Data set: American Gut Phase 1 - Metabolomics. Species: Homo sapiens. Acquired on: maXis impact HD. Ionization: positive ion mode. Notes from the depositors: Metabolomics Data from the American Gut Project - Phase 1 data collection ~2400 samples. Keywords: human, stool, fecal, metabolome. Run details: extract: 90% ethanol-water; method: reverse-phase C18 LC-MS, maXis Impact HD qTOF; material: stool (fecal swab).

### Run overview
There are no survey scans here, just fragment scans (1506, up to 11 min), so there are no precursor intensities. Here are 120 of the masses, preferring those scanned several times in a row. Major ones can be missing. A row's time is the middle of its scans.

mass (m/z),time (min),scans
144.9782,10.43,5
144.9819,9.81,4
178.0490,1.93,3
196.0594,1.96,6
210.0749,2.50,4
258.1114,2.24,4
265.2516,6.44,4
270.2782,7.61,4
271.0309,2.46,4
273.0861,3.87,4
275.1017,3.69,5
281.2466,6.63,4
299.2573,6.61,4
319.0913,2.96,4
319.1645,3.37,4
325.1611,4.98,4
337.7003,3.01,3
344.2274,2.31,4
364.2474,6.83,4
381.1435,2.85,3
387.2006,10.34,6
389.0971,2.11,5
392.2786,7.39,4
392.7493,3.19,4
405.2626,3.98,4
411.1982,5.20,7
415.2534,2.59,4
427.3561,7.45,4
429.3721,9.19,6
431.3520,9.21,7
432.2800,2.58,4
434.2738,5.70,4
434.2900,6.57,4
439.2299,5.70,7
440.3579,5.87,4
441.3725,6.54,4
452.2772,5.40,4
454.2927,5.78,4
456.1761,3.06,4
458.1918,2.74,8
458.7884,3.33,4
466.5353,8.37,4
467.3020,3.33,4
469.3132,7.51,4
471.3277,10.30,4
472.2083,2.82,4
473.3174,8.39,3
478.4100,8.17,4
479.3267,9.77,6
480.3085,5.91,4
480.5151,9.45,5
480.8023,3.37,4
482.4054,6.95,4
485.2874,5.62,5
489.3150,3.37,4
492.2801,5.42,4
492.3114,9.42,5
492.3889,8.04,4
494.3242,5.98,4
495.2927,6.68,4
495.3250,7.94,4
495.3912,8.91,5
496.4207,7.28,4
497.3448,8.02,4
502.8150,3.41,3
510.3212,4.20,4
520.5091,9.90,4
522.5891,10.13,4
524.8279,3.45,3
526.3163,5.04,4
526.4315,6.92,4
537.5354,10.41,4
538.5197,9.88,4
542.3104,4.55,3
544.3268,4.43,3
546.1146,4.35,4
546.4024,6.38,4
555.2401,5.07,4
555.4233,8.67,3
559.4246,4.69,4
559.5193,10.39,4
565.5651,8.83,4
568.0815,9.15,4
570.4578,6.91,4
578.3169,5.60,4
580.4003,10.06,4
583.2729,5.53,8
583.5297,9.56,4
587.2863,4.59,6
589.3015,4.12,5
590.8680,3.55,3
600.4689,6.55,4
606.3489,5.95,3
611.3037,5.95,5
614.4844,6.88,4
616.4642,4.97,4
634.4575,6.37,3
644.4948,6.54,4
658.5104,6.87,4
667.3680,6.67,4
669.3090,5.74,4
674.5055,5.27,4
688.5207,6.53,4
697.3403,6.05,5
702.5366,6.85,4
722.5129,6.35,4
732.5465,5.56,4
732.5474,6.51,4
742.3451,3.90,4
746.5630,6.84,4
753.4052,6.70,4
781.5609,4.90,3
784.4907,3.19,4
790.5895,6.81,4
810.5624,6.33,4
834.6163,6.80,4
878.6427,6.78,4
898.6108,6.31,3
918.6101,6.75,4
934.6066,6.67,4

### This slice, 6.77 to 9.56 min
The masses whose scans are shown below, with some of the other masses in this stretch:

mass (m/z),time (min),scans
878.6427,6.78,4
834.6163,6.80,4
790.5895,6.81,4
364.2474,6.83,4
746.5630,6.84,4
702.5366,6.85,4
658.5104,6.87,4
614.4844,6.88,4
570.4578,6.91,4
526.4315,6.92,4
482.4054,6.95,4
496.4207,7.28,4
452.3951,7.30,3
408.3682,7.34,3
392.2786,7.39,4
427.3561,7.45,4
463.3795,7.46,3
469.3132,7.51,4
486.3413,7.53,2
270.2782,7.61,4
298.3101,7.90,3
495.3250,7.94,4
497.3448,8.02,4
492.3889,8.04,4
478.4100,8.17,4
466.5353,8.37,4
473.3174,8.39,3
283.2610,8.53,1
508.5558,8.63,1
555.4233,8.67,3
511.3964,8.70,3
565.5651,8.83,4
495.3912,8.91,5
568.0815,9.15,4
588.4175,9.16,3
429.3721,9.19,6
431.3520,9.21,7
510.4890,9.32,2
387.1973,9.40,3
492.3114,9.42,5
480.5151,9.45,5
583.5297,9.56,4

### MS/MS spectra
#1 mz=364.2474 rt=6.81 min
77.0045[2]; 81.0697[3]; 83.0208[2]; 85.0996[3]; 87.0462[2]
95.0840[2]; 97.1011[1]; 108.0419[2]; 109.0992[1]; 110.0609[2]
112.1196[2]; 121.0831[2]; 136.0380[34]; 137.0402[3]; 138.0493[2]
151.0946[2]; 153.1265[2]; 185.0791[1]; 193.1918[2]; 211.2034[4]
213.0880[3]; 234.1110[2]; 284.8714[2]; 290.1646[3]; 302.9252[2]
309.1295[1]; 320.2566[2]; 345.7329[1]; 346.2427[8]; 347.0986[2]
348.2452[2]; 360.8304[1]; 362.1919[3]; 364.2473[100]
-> Tentative composition C21H34NO4+.

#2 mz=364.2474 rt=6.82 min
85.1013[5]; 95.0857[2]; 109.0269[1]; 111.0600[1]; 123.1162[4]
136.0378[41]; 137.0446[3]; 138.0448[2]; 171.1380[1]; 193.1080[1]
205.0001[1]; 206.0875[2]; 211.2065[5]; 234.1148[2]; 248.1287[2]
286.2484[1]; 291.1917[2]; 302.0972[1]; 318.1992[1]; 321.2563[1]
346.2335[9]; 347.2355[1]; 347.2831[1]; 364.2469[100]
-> Tentative composition C21H34NO4+.

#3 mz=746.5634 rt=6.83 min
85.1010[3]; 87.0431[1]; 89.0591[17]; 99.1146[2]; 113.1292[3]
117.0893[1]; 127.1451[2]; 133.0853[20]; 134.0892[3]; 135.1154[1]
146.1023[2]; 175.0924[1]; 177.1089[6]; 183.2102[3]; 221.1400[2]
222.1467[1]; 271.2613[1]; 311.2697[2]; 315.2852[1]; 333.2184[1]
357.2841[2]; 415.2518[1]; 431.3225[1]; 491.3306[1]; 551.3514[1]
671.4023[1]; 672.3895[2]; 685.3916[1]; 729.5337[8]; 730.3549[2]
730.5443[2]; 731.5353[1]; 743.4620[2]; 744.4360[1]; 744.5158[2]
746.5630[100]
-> Tentatively CCCCCCCCCCCCCOCCOCCOCCOCCOCCOCCOCCOCCOCCOCCOCCOCCO or a related isomer (C37H76O13, [M+NH4]+). Class: Organooxygen compounds. A better scan would help confirm this.
Chance of each structure for C37H76O13 [M+NH4]+: CCCCCCCCCCCCCOCCOCCOCCOCCOCCOCCOCCOCCOCCOCCOCCOCCO: 0.36; not listed: 0.64
Assigned peaks: m/z 746.5630 precursor; m/z 729.5337 C37H77O13+ loss of NH3; m/z 415.2518 C18H39O10+; m/z 271.2613 C17H35O2+; m/z 183.2102 C13H27+; m/z 133.0853 C6H13O3+; m/z 89.0591 C4H9O2+; m/z 87.0431 C4H7O2+; m/z 85.1010 C6H13+

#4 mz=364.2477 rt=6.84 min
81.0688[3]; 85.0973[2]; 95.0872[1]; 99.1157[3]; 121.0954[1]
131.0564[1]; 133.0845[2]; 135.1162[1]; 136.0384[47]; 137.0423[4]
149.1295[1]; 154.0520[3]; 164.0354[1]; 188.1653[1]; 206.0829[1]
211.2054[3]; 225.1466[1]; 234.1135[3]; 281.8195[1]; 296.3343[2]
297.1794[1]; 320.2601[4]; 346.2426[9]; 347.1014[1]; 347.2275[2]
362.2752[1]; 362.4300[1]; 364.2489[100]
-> C21H34NO4+; most likely C21H33NO4 as [M+H]+. No structure assigned.
Chance of each structure for C21H33NO4 [M+H]+: 2-hydroxy-5-(tetradecanoylamino)benzoic acid, CCCCCCCCCCCCCC(=O)Nc1ccc(O)c(C(=O)O)c1: 0.15; not listed: 0.85
Assigned peaks: m/z 364.2489 precursor; m/z 234.1135 C13H16NO3+; m/z 211.2054 C14H27O+; m/z 136.0384 C7H6NO2+; m/z 99.1157 C7H15+; m/z 81.0688 C6H9+

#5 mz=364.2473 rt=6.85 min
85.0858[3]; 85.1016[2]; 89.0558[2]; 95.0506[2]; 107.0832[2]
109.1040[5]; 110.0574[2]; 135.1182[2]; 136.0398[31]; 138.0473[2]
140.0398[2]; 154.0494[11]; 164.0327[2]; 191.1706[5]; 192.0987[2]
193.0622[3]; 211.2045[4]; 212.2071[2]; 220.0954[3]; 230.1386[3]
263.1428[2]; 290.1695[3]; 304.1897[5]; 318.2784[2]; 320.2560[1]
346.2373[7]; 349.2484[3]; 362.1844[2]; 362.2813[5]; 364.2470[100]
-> C21H34NO4+; most likely C21H33NO4 as [M+H]+. No structure assigned. Class: Benzene and substituted derivatives.
Assigned peaks: m/z 364.2470 precursor; m/z 346.2373 C21H32NO3+ loss of H2O; m/z 320.2560 C20H34NO2+ loss of CO2; m/z 304.1897 C18H26NO3+ loss of C3H8O; m/z 230.1386 C11H20NO4+; m/z 220.0954 C12H14NO3+; m/z 211.2045 C14H27O+; m/z 154.0494 C7H8NO3+; m/z 136.0398 C7H6NO2+; m/z 85.1016 C6H13+

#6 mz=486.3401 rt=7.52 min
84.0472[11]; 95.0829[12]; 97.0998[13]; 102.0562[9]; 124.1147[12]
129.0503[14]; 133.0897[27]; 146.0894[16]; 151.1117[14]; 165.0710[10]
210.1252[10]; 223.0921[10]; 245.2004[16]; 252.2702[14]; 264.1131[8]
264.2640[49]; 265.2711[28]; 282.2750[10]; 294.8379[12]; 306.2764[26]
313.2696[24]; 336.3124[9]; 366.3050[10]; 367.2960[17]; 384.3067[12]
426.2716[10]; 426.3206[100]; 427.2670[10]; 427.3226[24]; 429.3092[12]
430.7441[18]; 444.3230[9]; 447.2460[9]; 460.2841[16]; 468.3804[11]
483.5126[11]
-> Mass differences fit C6H12O6 to 306.2764. Low-mass fragments fit 151.1117 C10H15O+.

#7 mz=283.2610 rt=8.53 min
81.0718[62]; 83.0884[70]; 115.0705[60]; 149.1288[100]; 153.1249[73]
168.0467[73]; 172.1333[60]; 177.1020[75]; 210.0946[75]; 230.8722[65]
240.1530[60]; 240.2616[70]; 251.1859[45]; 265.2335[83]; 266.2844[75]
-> Tentative composition C18H35O2+. A better scan would help confirm this. Some main peaks are unassigned, so the spectrum may be mixed.

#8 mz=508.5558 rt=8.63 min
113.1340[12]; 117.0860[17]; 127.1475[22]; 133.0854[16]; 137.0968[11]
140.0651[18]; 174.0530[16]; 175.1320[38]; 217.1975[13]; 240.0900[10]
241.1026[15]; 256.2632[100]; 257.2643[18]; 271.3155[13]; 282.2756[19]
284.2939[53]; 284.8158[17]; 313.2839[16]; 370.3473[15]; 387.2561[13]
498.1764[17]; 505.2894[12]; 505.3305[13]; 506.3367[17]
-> Low-mass fragments fit 137.0968 C9H13O+, 127.1475 C9H19+.

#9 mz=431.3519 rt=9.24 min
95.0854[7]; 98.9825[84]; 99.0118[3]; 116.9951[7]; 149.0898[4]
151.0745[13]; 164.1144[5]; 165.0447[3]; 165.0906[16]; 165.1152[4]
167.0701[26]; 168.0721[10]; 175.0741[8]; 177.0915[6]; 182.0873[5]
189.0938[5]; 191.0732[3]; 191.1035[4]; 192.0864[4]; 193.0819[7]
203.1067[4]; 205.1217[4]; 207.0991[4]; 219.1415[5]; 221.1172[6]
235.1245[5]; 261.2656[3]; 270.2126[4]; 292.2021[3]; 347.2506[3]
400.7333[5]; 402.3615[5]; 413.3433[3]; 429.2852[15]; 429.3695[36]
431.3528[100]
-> Tentative composition C28H47O3+. A better scan would help confirm this.

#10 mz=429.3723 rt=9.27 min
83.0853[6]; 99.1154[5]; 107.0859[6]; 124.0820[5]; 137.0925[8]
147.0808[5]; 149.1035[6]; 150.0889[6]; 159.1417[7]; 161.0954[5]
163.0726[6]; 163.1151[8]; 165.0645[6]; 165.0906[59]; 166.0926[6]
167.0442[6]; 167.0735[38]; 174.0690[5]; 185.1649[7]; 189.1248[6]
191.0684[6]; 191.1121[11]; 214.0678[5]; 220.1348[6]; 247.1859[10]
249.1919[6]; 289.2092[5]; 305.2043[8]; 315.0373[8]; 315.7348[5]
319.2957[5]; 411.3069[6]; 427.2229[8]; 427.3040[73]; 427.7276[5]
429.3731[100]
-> Tentative composition C29H49O2+.

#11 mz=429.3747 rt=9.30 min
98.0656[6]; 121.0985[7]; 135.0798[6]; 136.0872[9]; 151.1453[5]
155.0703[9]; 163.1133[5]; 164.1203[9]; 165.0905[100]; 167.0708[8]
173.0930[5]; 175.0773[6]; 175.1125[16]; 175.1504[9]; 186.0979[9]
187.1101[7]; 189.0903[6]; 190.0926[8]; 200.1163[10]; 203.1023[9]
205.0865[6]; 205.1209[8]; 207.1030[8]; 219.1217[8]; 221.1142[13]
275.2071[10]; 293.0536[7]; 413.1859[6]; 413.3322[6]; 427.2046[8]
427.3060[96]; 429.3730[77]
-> Composition C29H49O2+; not identified further. A better scan would help confirm this.

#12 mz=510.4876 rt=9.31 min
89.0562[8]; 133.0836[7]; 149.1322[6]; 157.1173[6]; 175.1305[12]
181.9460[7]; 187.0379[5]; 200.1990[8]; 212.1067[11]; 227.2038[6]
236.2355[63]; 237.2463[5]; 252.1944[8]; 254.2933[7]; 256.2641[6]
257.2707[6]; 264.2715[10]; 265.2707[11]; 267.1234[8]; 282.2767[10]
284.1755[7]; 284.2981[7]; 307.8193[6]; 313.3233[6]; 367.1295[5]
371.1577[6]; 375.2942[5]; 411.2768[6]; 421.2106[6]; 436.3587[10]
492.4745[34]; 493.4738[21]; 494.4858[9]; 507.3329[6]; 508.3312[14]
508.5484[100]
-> Composition C32H64NO3+; not identified further. Some main peaks are unassigned, so the spectrum may be mixed.

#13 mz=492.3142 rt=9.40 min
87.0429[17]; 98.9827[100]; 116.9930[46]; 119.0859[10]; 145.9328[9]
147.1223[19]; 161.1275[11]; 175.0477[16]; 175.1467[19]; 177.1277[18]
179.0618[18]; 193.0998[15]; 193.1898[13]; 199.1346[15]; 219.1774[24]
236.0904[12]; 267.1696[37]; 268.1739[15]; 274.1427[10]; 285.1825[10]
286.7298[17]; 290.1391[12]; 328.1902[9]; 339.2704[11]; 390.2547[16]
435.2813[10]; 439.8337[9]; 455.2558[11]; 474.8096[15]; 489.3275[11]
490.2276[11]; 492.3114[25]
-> Low-mass fragments fit 119.0859 C9H11+, 87.0429 C4H7O2+.

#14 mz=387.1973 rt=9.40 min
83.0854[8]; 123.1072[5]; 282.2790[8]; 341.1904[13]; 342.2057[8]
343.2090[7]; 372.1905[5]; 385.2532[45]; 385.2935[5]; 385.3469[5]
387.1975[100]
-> Mass differences fit CH2O2 to 341.1904. Low-mass fragments fit 83.0854 C6H11+.

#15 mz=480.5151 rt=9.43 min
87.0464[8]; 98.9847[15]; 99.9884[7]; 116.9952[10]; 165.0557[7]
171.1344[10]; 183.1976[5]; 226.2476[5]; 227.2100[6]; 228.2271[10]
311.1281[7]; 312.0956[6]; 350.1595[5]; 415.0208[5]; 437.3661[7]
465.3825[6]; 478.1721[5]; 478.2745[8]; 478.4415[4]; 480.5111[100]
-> Tentative composition C32H66NO+. A better scan would help confirm this.

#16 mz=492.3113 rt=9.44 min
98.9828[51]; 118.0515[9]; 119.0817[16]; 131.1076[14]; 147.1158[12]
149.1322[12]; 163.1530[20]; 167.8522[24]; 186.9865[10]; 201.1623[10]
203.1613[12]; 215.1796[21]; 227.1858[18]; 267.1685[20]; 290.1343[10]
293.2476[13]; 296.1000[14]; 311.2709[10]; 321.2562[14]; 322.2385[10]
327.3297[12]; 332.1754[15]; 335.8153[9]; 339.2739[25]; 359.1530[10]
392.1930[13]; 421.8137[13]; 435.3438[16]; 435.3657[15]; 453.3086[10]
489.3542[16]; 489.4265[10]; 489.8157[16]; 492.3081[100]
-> Low-mass fragments fit 149.1322 C11H17+, 147.1158 C11H15+.

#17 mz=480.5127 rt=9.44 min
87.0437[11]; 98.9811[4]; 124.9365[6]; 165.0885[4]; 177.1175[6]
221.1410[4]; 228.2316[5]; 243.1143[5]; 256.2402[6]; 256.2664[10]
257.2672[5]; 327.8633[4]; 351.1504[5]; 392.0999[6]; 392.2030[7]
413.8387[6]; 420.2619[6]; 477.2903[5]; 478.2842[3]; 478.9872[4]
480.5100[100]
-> Tentative composition C32H66NO+. A better scan would help confirm this.

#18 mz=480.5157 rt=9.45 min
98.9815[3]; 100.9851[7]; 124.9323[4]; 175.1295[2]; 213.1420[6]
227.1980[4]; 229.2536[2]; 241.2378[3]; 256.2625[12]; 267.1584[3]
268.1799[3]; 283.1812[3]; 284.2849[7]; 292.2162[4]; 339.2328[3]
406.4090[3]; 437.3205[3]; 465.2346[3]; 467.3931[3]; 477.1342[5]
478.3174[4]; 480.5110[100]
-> Tentative composition C32H66NO+. A better scan would help confirm this.

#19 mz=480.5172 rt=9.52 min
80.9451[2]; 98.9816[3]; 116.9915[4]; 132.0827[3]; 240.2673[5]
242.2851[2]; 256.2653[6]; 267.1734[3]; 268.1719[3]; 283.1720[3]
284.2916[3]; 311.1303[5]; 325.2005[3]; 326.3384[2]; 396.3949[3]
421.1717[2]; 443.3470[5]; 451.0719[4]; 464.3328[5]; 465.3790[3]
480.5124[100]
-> Tentative composition C32H66NO+. A better scan would help confirm this.

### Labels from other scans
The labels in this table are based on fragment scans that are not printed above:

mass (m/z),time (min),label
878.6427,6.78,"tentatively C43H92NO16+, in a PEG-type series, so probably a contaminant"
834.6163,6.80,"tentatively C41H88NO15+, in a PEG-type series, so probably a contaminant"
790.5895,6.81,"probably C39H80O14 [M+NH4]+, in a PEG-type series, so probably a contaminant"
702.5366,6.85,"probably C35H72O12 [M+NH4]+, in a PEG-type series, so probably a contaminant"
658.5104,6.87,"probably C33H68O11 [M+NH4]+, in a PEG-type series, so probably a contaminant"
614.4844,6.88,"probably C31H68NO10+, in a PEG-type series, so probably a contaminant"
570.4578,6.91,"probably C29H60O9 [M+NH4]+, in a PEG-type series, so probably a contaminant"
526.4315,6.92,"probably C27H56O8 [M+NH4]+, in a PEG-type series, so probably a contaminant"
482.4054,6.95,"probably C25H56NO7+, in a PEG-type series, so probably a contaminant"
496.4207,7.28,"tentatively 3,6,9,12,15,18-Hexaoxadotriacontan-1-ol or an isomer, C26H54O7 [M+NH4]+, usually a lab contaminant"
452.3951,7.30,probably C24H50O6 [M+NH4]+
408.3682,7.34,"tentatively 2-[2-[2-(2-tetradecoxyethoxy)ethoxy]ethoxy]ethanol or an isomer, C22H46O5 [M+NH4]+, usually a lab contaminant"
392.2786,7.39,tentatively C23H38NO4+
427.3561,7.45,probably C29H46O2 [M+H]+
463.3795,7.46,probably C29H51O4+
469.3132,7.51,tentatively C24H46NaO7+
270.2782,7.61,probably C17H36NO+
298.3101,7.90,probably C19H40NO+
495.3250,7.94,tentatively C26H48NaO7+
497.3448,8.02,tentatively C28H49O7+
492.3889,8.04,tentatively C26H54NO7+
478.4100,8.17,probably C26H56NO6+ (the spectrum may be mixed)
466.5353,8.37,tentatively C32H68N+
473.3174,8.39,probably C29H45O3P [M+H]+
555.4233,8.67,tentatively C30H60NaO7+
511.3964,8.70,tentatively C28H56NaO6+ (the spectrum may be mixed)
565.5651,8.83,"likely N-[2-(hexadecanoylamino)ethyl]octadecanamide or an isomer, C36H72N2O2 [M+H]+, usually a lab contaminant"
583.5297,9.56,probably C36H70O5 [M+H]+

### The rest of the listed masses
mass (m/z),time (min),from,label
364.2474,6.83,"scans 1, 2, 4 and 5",probably C21H33NO4 [M+H]+
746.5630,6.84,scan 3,"tentatively CCCCCCCCCCCCCOCCOCCOCCOCCOCCOCCOCCOCCOCCOCCOCCOCCO or an isomer, C37H76O13 [M+NH4]+, usually a lab contaminant"
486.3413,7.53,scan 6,not assigned
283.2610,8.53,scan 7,tentatively C18H35O2+ (the spectrum may be mixed)
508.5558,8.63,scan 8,not assigned
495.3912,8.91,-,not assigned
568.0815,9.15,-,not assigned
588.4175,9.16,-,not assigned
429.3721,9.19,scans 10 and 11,tentatively C29H49O2+
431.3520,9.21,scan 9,tentatively C28H47O3+
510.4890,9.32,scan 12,probably C32H64NO3+ (the spectrum may be mixed)
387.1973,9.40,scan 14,not assigned
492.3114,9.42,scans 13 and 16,not assigned
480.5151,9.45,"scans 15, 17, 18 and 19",tentatively C32H66NO+